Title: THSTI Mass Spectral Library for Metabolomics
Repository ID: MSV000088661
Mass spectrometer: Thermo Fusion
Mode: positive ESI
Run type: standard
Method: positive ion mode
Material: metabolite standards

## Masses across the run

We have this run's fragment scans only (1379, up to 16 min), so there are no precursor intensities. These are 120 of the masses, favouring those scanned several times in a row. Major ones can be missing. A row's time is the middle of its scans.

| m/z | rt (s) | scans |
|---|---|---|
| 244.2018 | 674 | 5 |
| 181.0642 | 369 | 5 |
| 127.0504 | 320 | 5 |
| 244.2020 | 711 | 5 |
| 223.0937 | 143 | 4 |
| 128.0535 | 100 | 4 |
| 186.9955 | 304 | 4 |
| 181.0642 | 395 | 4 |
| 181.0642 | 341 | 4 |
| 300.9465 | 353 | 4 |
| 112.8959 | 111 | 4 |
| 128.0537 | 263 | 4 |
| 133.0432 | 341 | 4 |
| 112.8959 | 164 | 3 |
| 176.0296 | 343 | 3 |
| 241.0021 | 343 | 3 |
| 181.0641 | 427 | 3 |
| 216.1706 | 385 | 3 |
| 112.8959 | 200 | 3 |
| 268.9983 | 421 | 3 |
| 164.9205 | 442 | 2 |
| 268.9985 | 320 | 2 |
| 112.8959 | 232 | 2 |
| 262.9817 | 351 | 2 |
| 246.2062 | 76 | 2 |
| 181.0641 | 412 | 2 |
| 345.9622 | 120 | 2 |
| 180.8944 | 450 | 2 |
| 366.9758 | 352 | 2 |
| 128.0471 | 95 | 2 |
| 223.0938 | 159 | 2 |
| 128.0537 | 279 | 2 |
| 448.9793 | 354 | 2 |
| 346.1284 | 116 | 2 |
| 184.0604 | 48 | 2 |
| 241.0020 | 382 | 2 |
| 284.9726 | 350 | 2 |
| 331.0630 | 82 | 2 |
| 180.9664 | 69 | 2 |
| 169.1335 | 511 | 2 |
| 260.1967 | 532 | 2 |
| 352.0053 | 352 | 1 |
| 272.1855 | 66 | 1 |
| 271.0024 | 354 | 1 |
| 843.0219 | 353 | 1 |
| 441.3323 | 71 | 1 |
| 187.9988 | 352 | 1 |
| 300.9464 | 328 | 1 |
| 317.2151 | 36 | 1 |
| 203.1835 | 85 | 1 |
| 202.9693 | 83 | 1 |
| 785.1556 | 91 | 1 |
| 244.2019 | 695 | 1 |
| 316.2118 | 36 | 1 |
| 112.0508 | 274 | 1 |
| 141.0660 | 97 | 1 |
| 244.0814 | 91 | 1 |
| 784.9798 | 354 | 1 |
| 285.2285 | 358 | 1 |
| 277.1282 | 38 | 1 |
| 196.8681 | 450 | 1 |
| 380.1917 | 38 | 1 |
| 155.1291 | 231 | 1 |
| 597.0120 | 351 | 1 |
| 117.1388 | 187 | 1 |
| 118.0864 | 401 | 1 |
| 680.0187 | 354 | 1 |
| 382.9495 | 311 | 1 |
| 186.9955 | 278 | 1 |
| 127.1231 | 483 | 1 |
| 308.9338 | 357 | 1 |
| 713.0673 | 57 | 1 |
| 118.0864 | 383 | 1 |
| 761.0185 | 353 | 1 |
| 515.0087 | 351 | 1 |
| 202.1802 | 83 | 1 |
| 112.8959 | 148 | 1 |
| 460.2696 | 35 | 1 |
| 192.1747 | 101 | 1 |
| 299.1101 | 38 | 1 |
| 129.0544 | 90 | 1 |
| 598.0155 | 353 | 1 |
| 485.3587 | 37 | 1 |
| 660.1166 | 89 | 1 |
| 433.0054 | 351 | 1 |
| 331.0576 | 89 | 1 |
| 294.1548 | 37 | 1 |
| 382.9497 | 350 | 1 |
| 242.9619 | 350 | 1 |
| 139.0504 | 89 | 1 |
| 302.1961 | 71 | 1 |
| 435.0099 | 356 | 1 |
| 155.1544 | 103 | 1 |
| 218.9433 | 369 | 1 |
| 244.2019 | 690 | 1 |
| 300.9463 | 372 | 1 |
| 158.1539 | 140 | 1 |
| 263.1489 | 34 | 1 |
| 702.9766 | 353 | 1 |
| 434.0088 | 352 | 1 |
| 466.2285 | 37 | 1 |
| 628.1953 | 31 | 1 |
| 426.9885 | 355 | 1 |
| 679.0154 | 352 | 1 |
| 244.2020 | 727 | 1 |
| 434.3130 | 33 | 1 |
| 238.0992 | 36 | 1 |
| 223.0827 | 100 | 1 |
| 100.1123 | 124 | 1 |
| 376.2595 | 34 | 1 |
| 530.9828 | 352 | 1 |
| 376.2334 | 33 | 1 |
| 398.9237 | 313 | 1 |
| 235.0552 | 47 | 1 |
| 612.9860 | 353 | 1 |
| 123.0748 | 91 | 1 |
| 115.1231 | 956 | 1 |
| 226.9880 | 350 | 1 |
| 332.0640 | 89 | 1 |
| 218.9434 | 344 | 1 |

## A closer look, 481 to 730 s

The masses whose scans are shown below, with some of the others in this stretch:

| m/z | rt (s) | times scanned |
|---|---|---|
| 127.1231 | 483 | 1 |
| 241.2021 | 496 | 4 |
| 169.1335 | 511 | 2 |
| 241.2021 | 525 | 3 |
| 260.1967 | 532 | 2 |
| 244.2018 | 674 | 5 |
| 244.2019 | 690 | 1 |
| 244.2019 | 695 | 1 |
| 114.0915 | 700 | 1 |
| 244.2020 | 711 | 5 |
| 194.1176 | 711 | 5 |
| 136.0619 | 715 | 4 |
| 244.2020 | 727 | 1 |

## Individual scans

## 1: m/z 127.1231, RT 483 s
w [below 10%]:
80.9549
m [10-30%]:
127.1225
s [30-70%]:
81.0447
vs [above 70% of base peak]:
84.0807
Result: Likely formula C7H14N2 ([M+H]+, ion C7H15N2+).
Peak assignments: 127.1225 C7H15N2+ precursor; 84.0807 C5H10N+ (C2H5N lost)

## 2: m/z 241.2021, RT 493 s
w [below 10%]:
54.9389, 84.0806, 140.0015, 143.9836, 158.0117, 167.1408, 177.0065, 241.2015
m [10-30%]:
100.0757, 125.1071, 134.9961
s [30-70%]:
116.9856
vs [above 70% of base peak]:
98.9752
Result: Low-mass fragments fit 125.1071 C7H13N2+, 100.0757 C5H10NO+, 84.0806 C5H10N+.

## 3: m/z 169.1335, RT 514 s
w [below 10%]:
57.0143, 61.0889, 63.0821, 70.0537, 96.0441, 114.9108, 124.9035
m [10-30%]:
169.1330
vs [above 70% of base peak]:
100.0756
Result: Likely formula C9H16N2O ([M+H]+, ion C9H17N2O+).
Peak assignments: 169.1330 C9H17N2O+ precursor; 100.0756 C5H10NO+ (C4H7N lost); 96.0441 C5H6NO+ (C4H11N lost)

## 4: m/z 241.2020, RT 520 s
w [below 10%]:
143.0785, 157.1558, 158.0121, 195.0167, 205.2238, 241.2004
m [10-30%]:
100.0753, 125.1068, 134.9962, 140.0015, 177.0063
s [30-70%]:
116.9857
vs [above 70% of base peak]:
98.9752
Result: Low-mass fragments fit 125.1068 C7H13N2+, 100.0753 C5H10NO+.

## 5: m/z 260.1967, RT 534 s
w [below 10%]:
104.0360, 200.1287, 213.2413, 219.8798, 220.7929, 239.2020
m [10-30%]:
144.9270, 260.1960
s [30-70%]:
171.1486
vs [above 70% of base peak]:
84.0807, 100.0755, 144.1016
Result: Likely formula C12H25N3O3 ([M+H]+, ion C12H26N3O3+). Class: Carboxylic acids and derivatives.
Chance of each structure for C12H25N3O3 [M+H]+: CC(=O)NCCCNCCCCNCCC(=O)O (in silico), p=22%; other, p=78%
Peak assignments: 260.1960 C12H26N3O3+ precursor; 200.1287 C10H18NO3+ (C2H8N2 lost); 171.1486 C9H19N2O+ (C3H7NO2 lost); 144.1016 C7H14NO2+; 100.0755 C5H10NO+; 84.0807 C5H10N+

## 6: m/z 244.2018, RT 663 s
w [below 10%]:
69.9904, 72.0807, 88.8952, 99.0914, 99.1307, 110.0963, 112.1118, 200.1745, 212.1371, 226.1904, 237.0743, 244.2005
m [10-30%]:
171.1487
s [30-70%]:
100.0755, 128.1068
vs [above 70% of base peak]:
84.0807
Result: Likely formula C12H25N3O2 ([M+H]+, ion C12H26N3O2+).
Chance of each structure for C12H25N3O2 [M+H]+: CC(=O)NCCCNCCCCNCCC=O (in silico), p=15%; other, p=85%
Peak assignments: 244.2005 C12H26N3O2+ precursor; 171.1487 C9H19N2O+ (C3H7NO lost); 128.1068 C7H14NO+; 112.1118 C7H14N+; 110.0963 C7H12N+; 100.0755 C5H10NO+; 99.0914 C5H11N2+; 84.0807 C5H10N+; 72.0807 C4H10N+

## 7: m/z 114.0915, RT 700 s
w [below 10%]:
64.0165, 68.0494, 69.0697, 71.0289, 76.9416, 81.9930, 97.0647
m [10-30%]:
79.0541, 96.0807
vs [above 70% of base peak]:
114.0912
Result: The ion is C6H12NO+.
Peak assignments: 114.0912 C6H12NO+ precursor; 97.0647 C6H9O+ (NH3 lost); 96.0807 C6H10N+ (H2O lost); 79.0541 C6H7+ (H2O + NH3 lost); 69.0697 C5H9+ (CH3NO lost); 68.0494 C4H6N+ (C2H6O lost)

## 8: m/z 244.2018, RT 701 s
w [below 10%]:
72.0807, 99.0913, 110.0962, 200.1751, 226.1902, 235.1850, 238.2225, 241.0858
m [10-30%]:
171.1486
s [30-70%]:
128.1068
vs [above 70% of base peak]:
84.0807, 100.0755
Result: Likely formula C12H25N3O2 ([M+H]+, ion C12H26N3O2+).
Chance of each structure for C12H25N3O2 [M+H]+: CC(=O)NCCCNCCCCNCCC=O (in silico), p=15%; other, p=85%
Peak assignments: 200.1751 C10H22N3O+ (C2H4O lost); 171.1486 C9H19N2O+ (C3H7NO lost); 128.1068 C7H14NO+; 110.0962 C7H12N+; 100.0755 C5H10NO+; 99.0913 C5H11N2+; 84.0807 C5H10N+; 72.0807 C4H10N+

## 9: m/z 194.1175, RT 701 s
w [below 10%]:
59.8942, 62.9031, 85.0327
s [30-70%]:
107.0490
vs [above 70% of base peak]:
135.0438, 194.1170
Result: The ion is C11H16NO2+.
Peak assignments: 194.1170 C11H16NO2+ precursor; 135.0438 C8H7O2+ (C3H9N lost); 107.0490 C7H7O+ (C4H9NO lost)

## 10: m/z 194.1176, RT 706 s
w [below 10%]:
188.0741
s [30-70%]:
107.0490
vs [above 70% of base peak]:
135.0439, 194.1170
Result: The ion is C11H16NO2+.
Peak assignments: 194.1170 C11H16NO2+ precursor; 135.0439 C8H7O2+ (C3H9N lost); 107.0490 C7H7O+ (C4H9NO lost)

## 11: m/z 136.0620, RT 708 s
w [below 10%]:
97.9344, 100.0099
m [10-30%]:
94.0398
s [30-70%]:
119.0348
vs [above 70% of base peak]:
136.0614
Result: The ion is C5H6N5+.
Peak assignments: 136.0614 C5H6N5+ precursor; 119.0348 C5H3N4+ (NH3 lost); 94.0398 C4H4N3+ (CH2N2 lost)

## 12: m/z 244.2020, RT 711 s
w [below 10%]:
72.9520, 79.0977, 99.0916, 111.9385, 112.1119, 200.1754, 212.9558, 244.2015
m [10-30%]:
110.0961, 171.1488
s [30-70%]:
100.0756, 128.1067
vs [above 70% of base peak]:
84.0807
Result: Likely formula C12H25N3O2 ([M+H]+, ion C12H26N3O2+).
Chance of each structure for C12H25N3O2 [M+H]+: CC(=O)NCCCNCCCCNCCC=O (in silico), p=15%; other, p=85%
Peak assignments: 244.2015 C12H26N3O2+ precursor; 200.1754 C10H22N3O+ (C2H4O lost); 171.1488 C9H19N2O+ (C3H7NO lost); 128.1067 C7H14NO+; 112.1119 C7H14N+; 110.0961 C7H12N+; 100.0756 C5H10NO+; 99.0916 C5H11N2+; 84.0807 C5H10N+

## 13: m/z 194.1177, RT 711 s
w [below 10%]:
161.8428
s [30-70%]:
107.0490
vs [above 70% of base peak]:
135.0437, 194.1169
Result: The ion is C11H16NO2+.
Peak assignments: 194.1169 C11H16NO2+ precursor; 135.0437 C8H7O2+ (C3H9N lost); 107.0490 C7H7O+ (C4H9NO lost)

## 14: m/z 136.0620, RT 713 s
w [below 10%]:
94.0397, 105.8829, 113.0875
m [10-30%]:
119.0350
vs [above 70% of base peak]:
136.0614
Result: The ion is C5H6N5+. Class: Imidazopyrimidines.
Peak assignments: 136.0614 C5H6N5+ precursor; 119.0350 C5H3N4+ (NH3 lost); 94.0397 C4H4N3+ (CH2N2 lost)

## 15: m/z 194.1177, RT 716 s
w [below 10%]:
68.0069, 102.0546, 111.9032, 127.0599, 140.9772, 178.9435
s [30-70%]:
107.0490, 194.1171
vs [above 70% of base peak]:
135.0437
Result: The ion is C11H16NO2+.
Peak assignments: 194.1171 C11H16NO2+ precursor; 135.0437 C8H7O2+ (C3H9N lost); 107.0490 C7H7O+ (C4H9NO lost); 102.0546 C4H8NO2+ (C7H8 lost)

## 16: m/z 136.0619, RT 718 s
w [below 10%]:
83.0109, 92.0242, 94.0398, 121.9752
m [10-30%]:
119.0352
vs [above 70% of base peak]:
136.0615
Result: The ion is C5H6N5+.
Peak assignments: 136.0615 C5H6N5+ precursor; 119.0352 C5H3N4+ (NH3 lost); 94.0398 C4H4N3+ (CH2N2 lost); 92.0242 C4H2N3+ (CH4N2 lost)

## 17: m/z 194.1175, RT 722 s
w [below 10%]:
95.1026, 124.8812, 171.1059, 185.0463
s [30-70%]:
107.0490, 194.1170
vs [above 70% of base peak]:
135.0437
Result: The ion is C11H16NO2+.
Peak assignments: 194.1170 C11H16NO2+ precursor; 135.0437 C8H7O2+ (C3H9N lost); 107.0490 C7H7O+ (C4H9NO lost)

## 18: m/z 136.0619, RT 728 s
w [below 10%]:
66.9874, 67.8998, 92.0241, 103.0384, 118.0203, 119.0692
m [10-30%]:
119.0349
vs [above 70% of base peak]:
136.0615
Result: The ion is C5H6N5+. Class: Imidazopyrimidines.
Peak assignments: 136.0615 C5H6N5+ precursor; 119.0349 C5H3N4+ (NH3 lost); 92.0241 C4H2N3+ (CH4N2 lost)

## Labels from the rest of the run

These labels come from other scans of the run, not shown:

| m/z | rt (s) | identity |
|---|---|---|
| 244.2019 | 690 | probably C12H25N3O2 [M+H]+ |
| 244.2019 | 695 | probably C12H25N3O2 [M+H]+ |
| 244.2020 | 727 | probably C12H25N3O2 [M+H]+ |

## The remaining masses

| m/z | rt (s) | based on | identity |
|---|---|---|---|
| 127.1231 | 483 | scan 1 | probably C7H14N2 [M+H]+ |
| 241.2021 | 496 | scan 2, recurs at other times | unknown (perhaps background, or a peak's tail) |
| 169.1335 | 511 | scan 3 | probably C9H16N2O [M+H]+ |
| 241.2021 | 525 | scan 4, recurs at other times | unknown (perhaps background, or a peak's tail) |
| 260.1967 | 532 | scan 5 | probably C12H25N3O3 [M+H]+ |
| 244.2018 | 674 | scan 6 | probably C12H25N3O2 [M+H]+ |
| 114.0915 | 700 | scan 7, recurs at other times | C6H12NO+ (perhaps background, or a peak's tail) |
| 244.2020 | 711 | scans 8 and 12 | probably C12H25N3O2 [M+H]+ |
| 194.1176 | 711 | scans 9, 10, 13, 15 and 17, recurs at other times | C11H16NO2+ (perhaps background, or a peak's tail) |
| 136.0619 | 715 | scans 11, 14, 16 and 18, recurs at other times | C5H6N5+ (perhaps background, or a peak's tail) |